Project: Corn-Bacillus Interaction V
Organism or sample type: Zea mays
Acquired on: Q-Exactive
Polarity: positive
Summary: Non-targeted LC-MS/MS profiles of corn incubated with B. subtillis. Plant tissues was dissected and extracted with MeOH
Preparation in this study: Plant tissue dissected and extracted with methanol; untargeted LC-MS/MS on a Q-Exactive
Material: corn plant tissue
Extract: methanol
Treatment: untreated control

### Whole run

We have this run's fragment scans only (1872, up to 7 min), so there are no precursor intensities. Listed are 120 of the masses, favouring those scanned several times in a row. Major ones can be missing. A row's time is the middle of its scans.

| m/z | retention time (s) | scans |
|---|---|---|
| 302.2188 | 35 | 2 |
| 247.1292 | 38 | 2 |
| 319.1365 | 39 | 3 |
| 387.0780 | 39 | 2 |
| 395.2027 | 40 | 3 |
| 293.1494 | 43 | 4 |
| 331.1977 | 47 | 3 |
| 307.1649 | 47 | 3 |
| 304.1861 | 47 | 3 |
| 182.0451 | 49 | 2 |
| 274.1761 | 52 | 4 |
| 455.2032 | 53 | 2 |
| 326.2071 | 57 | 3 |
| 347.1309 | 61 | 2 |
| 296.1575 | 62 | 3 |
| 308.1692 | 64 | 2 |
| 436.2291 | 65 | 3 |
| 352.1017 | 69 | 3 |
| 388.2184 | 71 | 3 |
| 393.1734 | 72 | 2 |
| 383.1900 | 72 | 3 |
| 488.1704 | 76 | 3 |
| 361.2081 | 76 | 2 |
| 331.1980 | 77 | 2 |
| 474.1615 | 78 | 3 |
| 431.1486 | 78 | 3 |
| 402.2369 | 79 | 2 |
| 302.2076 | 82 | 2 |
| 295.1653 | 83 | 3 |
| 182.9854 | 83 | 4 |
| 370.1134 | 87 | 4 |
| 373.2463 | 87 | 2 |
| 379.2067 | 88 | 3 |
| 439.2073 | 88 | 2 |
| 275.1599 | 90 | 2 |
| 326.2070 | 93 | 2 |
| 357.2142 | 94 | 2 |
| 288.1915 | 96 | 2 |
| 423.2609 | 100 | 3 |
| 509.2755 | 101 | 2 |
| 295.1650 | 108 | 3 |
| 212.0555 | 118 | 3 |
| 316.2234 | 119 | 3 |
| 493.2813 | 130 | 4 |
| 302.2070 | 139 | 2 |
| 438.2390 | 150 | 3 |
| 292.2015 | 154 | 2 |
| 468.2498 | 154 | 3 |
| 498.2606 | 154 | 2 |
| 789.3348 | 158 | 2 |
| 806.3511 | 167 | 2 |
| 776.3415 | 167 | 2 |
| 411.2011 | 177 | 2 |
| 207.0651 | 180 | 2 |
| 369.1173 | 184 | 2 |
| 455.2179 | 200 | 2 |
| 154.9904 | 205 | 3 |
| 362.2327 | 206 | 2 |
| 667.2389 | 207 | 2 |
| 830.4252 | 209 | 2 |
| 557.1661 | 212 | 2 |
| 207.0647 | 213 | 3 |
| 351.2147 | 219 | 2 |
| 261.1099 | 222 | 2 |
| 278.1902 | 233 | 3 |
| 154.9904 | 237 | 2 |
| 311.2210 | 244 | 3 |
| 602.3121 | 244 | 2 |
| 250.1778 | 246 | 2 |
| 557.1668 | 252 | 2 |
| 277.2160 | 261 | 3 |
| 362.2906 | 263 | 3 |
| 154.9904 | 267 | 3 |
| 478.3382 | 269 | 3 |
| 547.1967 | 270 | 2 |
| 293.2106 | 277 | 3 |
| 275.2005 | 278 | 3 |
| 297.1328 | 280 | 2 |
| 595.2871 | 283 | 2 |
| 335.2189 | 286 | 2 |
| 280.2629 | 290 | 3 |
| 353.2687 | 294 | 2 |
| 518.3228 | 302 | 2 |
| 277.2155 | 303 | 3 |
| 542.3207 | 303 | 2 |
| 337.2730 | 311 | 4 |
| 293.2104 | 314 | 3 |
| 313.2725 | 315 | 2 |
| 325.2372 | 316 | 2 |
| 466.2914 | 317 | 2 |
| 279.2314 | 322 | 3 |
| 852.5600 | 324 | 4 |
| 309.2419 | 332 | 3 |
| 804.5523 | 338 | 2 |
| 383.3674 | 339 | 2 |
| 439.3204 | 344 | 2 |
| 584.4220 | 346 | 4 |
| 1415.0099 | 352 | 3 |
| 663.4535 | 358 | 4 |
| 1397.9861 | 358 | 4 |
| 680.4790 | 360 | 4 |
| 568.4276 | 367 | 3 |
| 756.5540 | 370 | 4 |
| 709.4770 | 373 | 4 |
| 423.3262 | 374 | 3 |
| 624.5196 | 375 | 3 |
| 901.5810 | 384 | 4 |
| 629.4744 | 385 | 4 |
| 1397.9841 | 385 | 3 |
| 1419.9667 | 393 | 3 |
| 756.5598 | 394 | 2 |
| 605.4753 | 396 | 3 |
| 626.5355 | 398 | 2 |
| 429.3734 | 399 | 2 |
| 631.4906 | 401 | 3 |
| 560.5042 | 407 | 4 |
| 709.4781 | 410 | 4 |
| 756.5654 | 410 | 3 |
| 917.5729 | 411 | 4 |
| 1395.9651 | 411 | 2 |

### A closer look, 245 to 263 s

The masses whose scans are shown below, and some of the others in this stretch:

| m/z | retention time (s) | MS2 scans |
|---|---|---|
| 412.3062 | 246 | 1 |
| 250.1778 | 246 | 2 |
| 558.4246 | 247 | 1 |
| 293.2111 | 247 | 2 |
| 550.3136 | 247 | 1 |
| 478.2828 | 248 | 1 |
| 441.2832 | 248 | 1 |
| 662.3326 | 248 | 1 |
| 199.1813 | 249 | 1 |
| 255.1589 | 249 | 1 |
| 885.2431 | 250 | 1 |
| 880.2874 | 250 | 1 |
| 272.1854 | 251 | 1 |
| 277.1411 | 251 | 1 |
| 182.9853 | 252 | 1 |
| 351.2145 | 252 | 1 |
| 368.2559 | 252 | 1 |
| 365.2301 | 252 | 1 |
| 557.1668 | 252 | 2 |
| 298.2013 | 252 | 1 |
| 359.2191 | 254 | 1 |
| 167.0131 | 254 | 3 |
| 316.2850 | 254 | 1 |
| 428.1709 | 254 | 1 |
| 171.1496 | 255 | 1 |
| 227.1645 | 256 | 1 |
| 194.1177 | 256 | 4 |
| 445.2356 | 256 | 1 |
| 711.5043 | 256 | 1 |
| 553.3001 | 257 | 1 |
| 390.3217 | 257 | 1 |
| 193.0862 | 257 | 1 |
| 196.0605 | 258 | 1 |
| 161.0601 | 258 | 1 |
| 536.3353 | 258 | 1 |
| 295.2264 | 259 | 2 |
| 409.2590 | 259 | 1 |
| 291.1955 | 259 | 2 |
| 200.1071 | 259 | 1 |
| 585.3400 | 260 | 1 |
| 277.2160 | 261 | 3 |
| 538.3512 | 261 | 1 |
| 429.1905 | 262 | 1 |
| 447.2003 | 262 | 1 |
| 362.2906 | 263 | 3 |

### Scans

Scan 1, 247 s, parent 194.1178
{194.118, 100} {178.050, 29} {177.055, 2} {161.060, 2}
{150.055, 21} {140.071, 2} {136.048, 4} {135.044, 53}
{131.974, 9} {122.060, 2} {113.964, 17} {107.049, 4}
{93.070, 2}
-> C11H16NO2+; most likely C11H15NO2 as [M+H]+. No structure assigned.
Peak assignments: 107.049 C7H7O+ (loss of C4H9NO); 135.044 C8H7O2+ (loss of C3H9N); 150.055 C8H8NO2+ (loss of C3H8); 194.118 precursor

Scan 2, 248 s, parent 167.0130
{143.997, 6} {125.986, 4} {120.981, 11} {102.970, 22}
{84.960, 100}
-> Likely inorganic or metal-containing ion.

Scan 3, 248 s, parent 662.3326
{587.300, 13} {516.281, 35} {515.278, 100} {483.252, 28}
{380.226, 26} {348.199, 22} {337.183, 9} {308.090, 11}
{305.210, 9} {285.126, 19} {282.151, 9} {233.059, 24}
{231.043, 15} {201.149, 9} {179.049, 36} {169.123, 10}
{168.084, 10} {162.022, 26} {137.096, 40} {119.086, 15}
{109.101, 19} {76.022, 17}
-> Best ion formula, uncertain: C30H52N3O11S+.
Peak assignments: 76.022 C2H6NS+; 109.101 C8H13+; 119.086 C9H11+; 137.096 C9H13O+; 162.022 C5H8NO3S+; 168.084 C9H14NS+; 169.123 C10H17O2+; 201.149 C11H21O3+; 282.151 C15H24NO2S+; 305.210 C19H29O3+; 337.183 C19H29O3S+; 348.199 C20H30NO2S+; 587.300 C28H47N2O9S+ (loss of C2H5NO2)

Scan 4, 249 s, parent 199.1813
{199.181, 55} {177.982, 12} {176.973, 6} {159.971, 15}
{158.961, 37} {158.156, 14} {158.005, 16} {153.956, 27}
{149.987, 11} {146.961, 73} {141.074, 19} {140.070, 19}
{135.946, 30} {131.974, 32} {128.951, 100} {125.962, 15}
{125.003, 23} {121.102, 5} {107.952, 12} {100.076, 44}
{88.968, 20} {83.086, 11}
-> Best ion formula, uncertain: C11H23N2O+. This spectrum alone may not be enough to confirm it. Much of the strong signal is not assigned to this ion.

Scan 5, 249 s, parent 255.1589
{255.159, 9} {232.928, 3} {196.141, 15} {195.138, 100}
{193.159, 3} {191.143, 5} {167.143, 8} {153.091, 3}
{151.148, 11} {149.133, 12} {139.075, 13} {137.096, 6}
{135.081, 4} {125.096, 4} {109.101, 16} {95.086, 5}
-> C14H23O4+; most likely C14H22O4 as [M+H]+. No structure assigned.
Peak assignments: 95.086 C7H11+; 109.101 C8H13+; 125.096 C8H13O+; 137.096 C9H13O+; 139.075 C8H11O2+; 149.133 C11H17+; 151.148 C11H19+; 167.143 C11H19O+ (loss of C3H4O3); 191.143 C13H19O+ (loss of CH2O2 + H2O); 195.138 C12H19O2+ (loss of C2H4O2); 255.159 precursor

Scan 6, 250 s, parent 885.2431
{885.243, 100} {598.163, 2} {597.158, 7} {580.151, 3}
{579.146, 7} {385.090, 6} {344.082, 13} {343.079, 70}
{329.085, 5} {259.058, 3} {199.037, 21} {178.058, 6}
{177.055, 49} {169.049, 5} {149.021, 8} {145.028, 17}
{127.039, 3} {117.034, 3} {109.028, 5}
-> [M+Na]+ of C40H46O21; a weak lead is COc1cc(C=CC(=O)OCC2OC(COC(C)=O)(OC3OC(COC(C)=O)C(O)C(OC(C)=O)C3OC(C)=O)C(OC(=O)C=Cc3ccc(O)c(OC)c3)C2O)ccc1O or something close to it.
Peak assignments: 109.028 C6H5O2+; 127.039 C6H7O3+; 145.028 C9H5O2+; 149.021 C6H6NaO3+; 169.049 C8H9O4+; 177.055 C10H9O3+; 199.037 C10H8NaO3+; 259.058 C12H12NaO5+; 329.085 C12H18NaO9+; 343.079 C16H16NaO7+; 885.243 precursor

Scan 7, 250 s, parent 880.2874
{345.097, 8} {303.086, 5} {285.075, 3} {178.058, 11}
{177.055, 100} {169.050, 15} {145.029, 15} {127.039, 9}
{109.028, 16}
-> Elutes with scan 6, and together they fit one molecule, C40H46O21, as [M+Na]+ there and [M+NH4]+ here. [M+NH4]+ of C40H46O21; a weak lead is COc1cc(C=CC(=O)OCC2OC(COC(C)=O)(OC3OC(COC(C)=O)C(O)C(OC(C)=O)C3OC(C)=O)C(OC(=O)C=Cc3ccc(O)c(OC)c3)C2O)ccc1O or something close to it. Class: Carboxylic acids and derivatives.
Peak assignments: 109.028 C6H5O2+; 127.039 C6H7O3+; 145.029 C9H5O2+; 169.050 C8H9O4+; 177.055 C10H9O3+; 303.086 C16H15O6+; 345.097 C18H17O7+

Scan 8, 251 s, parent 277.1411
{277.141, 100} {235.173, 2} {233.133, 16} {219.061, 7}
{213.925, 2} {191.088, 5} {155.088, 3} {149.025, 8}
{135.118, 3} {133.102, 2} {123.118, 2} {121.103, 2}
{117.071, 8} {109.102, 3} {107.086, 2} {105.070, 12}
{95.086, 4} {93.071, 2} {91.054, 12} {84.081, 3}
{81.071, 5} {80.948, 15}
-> Elutes with scan 5, and the two masses fit one molecule, C14H22O4, as [M+H]+ there and [M+Na]+ here. Without that clue: Fragments with one fitting formula: 133.102 C10H13+, 123.118 C9H15+, 109.102 C8H13+, 107.086 C8H11+, 105.070 C8H9+, 95.086 C7H11+, 93.071 C7H9+, 91.054 C7H7+, 84.081 C5H10N+, 81.071 C6H9+. No formula scored well. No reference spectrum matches.

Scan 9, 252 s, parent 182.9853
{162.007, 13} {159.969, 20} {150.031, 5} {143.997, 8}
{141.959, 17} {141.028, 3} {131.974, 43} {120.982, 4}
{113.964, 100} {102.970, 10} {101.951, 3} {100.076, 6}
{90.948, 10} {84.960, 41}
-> Likely inorganic or metal-containing ion.

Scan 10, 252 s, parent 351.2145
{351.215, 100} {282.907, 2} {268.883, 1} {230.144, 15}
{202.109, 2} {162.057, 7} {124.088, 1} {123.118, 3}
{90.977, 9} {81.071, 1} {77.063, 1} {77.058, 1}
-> Best ion formula, uncertain: C20H31O5+. This scan alone may not settle the call.

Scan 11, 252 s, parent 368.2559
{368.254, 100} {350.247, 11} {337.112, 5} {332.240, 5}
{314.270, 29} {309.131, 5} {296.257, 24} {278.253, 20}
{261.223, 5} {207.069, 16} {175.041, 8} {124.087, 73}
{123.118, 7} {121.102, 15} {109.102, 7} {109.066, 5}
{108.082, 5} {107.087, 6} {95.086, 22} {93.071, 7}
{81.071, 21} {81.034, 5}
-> Precursor loses H2O to 350.247. Fragments with one fitting formula: 123.118 C9H15+, 121.102 C9H13+, 109.102 C8H13+, 109.066 C7H9O+, 108.082 C7H10N+, 107.087 C8H11+, 95.086 C7H11+, 93.071 C7H9+, 81.071 C6H9+, 81.034 C5H5O+. No formula scored well. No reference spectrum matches.

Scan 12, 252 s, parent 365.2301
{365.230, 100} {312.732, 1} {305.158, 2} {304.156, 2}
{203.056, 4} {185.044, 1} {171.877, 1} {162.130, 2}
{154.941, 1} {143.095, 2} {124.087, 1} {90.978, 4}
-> The ion is C21H33O5+. This scan alone may not settle the call.

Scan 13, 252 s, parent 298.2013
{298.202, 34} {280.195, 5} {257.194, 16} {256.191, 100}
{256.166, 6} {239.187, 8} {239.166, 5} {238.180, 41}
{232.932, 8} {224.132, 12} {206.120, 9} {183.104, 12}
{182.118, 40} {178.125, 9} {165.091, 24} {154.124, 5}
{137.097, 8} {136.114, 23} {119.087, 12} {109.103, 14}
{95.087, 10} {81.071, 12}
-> Best ion formula, uncertain: C16H28NO4+.
Peak assignments: 81.071 C6H9+; 95.087 C7H11+; 154.124 C9H16NO+; 165.091 C10H13O2+; 182.118 C10H16NO2+; 183.104 C13H13N+•; 238.180 C14H24NO2+ (loss of C2H4O2); 256.191 C14H26NO3+ (loss of C2H2O); 298.202 precursor

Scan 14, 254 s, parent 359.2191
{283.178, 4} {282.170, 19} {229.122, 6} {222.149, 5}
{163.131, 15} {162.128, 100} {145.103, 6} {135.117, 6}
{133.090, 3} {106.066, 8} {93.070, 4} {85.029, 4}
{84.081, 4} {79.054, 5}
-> The ion is C20H32NaO4+. Another ion of the same compound would help confirm this. Much of the strong signal is not assigned to this ion.

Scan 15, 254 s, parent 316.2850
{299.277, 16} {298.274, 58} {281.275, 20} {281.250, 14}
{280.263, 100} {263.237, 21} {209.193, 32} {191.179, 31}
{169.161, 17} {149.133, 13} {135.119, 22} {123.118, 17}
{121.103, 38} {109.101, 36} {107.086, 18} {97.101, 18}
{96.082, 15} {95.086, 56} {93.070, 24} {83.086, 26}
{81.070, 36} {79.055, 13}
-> C18H38NO3+; most likely C18H37NO3 as [M+H]+. No structure assigned.
Peak assignments: 79.055 C6H7+; 81.070 C6H9+; 83.086 C6H11+; 93.070 C7H9+; 95.086 C7H11+; 96.082 C6H10N+; 97.101 C7H13+; 107.086 C8H11+; 109.101 C8H13+; 149.133 C11H17+; 263.237 C18H31O+ (loss of 2 H2O + NH3); 280.263 C18H34NO+ (loss of 2 H2O); 298.274 C18H36NO2+ (loss of H2O)

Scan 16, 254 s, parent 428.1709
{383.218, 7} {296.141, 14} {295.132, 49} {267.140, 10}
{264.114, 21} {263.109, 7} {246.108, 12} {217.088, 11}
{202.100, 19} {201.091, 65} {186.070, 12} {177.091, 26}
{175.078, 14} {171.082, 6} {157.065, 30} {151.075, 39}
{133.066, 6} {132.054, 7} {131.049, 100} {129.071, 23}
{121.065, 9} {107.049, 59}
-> Fragments with one fitting formula: 121.065 C8H9O+. No formula scored well. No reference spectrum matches.

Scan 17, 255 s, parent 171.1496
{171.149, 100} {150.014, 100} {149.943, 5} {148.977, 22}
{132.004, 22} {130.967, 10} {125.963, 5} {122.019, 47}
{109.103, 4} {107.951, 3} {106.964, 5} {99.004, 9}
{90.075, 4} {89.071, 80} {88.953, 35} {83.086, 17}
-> Best ion formula, uncertain: C9H19N2O+. This spectrum alone may not be enough to confirm it. Much of the strong signal is not assigned to this ion.

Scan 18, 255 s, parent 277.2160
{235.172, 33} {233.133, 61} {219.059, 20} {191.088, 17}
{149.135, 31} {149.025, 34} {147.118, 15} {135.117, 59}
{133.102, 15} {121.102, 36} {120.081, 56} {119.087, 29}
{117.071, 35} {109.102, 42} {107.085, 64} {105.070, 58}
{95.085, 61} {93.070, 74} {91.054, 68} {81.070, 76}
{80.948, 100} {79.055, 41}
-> Fragments with one fitting formula: 135.117 C10H15+, 109.102 C8H13+, 107.085 C8H11+, 105.070 C8H9+, 95.085 C7H11+, 93.070 C7H9+, 91.054 C7H7+, 81.070 C6H9+, 79.055 C6H7+. No formula scored well. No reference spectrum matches.

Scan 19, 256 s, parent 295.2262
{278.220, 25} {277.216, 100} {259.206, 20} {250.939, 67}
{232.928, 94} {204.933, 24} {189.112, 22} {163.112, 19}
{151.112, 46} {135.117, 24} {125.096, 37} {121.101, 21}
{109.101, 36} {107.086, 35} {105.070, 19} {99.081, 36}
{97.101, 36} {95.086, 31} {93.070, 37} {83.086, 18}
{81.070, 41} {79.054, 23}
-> Best ion formula, uncertain: C18H31O3+.
Peak assignments: 79.054 C6H7+; 81.070 C6H9+; 83.086 C6H11+; 93.070 C7H9+; 95.086 C7H11+; 97.101 C7H13+; 99.081 C6H11O+; 105.070 C8H9+; 107.086 C8H11+; 109.101 C8H13+; 121.101 C9H13+; 125.096 C8H13O+; 135.117 C10H15+; 151.112 C10H15O+; 163.112 C11H15O+; 259.206 C18H27O+ (loss of 2 H2O); 277.216 C18H29O2+ (loss of H2O)

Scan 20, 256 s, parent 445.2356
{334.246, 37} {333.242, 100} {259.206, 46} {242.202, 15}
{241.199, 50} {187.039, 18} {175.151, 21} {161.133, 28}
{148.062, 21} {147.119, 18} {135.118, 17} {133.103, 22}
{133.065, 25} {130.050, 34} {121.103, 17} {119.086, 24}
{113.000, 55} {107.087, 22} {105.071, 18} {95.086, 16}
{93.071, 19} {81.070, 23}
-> C22H38O7P+; most likely C22H37O7P as [M+H]+. No structure assigned.
Peak assignments: 81.070 C6H9+; 93.071 C7H9+; 95.086 C7H11+; 105.071 C8H9+; 113.000 CH6O4P+; 119.086 C9H11+; 133.065 C9H9O+; 161.133 C12H17+; 187.039 C11H7O3+; 259.206 C18H27O+; 333.242 C21H33O3+
Possible structures for C22H37O7P [M+H]+ (probability): CCC=CCC=CCC=CCC=CCCCCC(=O)OCC(O)COP(=O)(O)OC (in silico), p=8%; CCC=CCC=CCC=CCC=CCCCCC(=O)OC(CO)COP(=O)(O)OC (in silico), p=3%; not listed, p=89%

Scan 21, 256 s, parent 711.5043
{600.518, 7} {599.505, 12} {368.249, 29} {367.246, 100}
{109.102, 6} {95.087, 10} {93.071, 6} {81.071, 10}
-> A weak lead: FA 19:1;O3, C19H36O5, [2M+Na]+. Another ion of the same compound would help confirm this.
Peak assignments: 81.071 C6H9+; 95.087 C7H11+; 599.505 C37H68NaO4+

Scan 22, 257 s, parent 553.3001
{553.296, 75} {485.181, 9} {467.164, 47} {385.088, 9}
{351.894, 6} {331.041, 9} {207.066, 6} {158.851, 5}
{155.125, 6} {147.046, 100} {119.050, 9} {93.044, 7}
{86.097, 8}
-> Best ion formula, uncertain: C27H46NaO10+. This scan alone may not settle the call. Much of the strong signal is not assigned to this ion.

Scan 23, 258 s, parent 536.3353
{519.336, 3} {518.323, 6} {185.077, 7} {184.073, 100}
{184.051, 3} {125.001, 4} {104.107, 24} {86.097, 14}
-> A weak lead: LPC 18:2;O, C26H50NO8P, [M+H]+.
Peak assignments: 86.097 C5H12N+; 104.107 C5H14NO+; 184.073 C5H15NO4P+; 518.323 C26H49NO7P+ (loss of H2O)

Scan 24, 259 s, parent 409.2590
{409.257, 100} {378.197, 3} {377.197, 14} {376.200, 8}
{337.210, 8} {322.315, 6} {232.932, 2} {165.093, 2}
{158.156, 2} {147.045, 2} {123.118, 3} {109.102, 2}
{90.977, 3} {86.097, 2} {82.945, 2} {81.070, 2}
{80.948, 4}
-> Fragments with one fitting formula: 123.118 C9H15+, 109.102 C8H13+, 86.097 C5H12N+, 81.070 C6H9+. No formula scored well. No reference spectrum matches.

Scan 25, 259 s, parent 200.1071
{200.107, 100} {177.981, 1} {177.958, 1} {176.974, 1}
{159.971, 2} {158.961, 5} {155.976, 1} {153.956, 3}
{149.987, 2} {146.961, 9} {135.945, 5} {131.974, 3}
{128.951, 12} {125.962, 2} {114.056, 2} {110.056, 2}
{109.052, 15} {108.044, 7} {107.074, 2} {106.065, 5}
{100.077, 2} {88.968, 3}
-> The ion is C13H14NO+. This scan alone may not settle the call.

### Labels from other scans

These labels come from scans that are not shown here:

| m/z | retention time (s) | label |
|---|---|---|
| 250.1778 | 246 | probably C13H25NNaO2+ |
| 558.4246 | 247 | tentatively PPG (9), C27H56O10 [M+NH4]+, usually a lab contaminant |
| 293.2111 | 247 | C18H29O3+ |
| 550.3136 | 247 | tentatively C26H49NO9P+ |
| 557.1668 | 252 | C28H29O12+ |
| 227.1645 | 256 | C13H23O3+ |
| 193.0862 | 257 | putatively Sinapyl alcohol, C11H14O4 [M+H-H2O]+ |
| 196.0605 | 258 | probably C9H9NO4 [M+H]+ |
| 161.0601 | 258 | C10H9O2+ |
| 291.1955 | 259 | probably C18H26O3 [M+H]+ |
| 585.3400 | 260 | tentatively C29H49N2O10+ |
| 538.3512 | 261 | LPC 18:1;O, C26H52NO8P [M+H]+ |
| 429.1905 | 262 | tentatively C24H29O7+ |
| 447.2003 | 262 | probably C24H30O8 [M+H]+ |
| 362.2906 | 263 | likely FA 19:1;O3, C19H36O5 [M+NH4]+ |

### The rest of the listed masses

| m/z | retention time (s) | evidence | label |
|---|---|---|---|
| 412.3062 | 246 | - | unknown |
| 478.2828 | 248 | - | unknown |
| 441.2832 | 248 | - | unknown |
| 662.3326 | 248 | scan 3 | tentatively C30H52N3O11S+ |
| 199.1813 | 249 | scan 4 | tentatively C11H23N2O+ (the spectrum may be mixed) |
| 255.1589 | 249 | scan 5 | probably C14H22O4 [M+H]+ |
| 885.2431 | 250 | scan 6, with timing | probably [M+Na]+ of the molecule that gives 880.2874 (C40H46O21) |
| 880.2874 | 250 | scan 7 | tentatively COc1cc(C=CC(=O)OCC2OC(COC(C)=O)(OC3OC(COC(C)=O)C(O)C(OC(C)=O)C3OC(C)=O)C(OC(=O)C=Cc3ccc(O)c(OC)c3)C2O)ccc1O or an isomer, C40H46O21 [M+NH4]+ |
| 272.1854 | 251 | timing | probably [M+NH4]+ of the molecule that gives 255.1589 (C14H22O4) |
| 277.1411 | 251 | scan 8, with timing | probably [M+Na]+ of the molecule that gives 255.1589 (C14H22O4) |
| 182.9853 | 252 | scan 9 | probably an inorganic or metal-containing ion |
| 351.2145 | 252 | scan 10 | tentatively C20H31O5+ |
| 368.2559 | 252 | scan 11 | unknown |
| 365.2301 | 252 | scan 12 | probably C21H33O5+ |
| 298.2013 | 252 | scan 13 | tentatively C16H28NO4+ |
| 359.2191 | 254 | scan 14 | probably C20H32NaO4+ (the spectrum may be mixed) |
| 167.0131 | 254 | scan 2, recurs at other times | probably an inorganic or metal-containing ion (perhaps background, or a peak's tail) |
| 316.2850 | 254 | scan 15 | probably C18H37NO3 [M+H]+ |
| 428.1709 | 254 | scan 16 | unknown |
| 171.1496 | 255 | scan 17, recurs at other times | tentatively C9H19N2O+ (the spectrum may be mixed) (perhaps background, or a peak's tail) |
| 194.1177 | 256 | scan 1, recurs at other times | probably C11H15NO2 [M+H]+ (perhaps background, or a peak's tail) |
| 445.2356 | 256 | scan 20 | probably C22H37O7P [M+H]+ |
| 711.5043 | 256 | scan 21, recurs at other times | tentatively FA 19:1;O3, C19H36O5 [2M+Na]+ (perhaps background, or a peak's tail) |
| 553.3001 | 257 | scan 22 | tentatively C27H46NaO10+ (the spectrum may be mixed) |
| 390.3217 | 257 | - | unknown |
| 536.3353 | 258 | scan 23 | tentatively LPC 18:2;O, C26H50NO8P [M+H]+ |
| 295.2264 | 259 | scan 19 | tentatively C18H31O3+ |
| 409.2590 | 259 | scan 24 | unknown |
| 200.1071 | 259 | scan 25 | probably C13H14NO+ |
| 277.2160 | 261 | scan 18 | unknown |

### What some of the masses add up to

- At 249 s, 3 masses probably come from one molecule, C14H22O4: 255.1589 [M+H]+, 277.1411 [M+Na]+ and 272.1854 [M+NH4]+.
- At 250 s, 2 masses probably come from one molecule, tentatively COc1cc(C=CC(=O)OCC2OC(COC(C)=O)(OC3OC(COC(C)=O)C(O)C(OC(C)=O)C3OC(C)=O)C(OC(=O)C=Cc3ccc(O)c(OC)c3)C2O)ccc1O or an isomer (C40H46O21): 880.2874 [M+NH4]+ and 885.2431 [M+Na]+.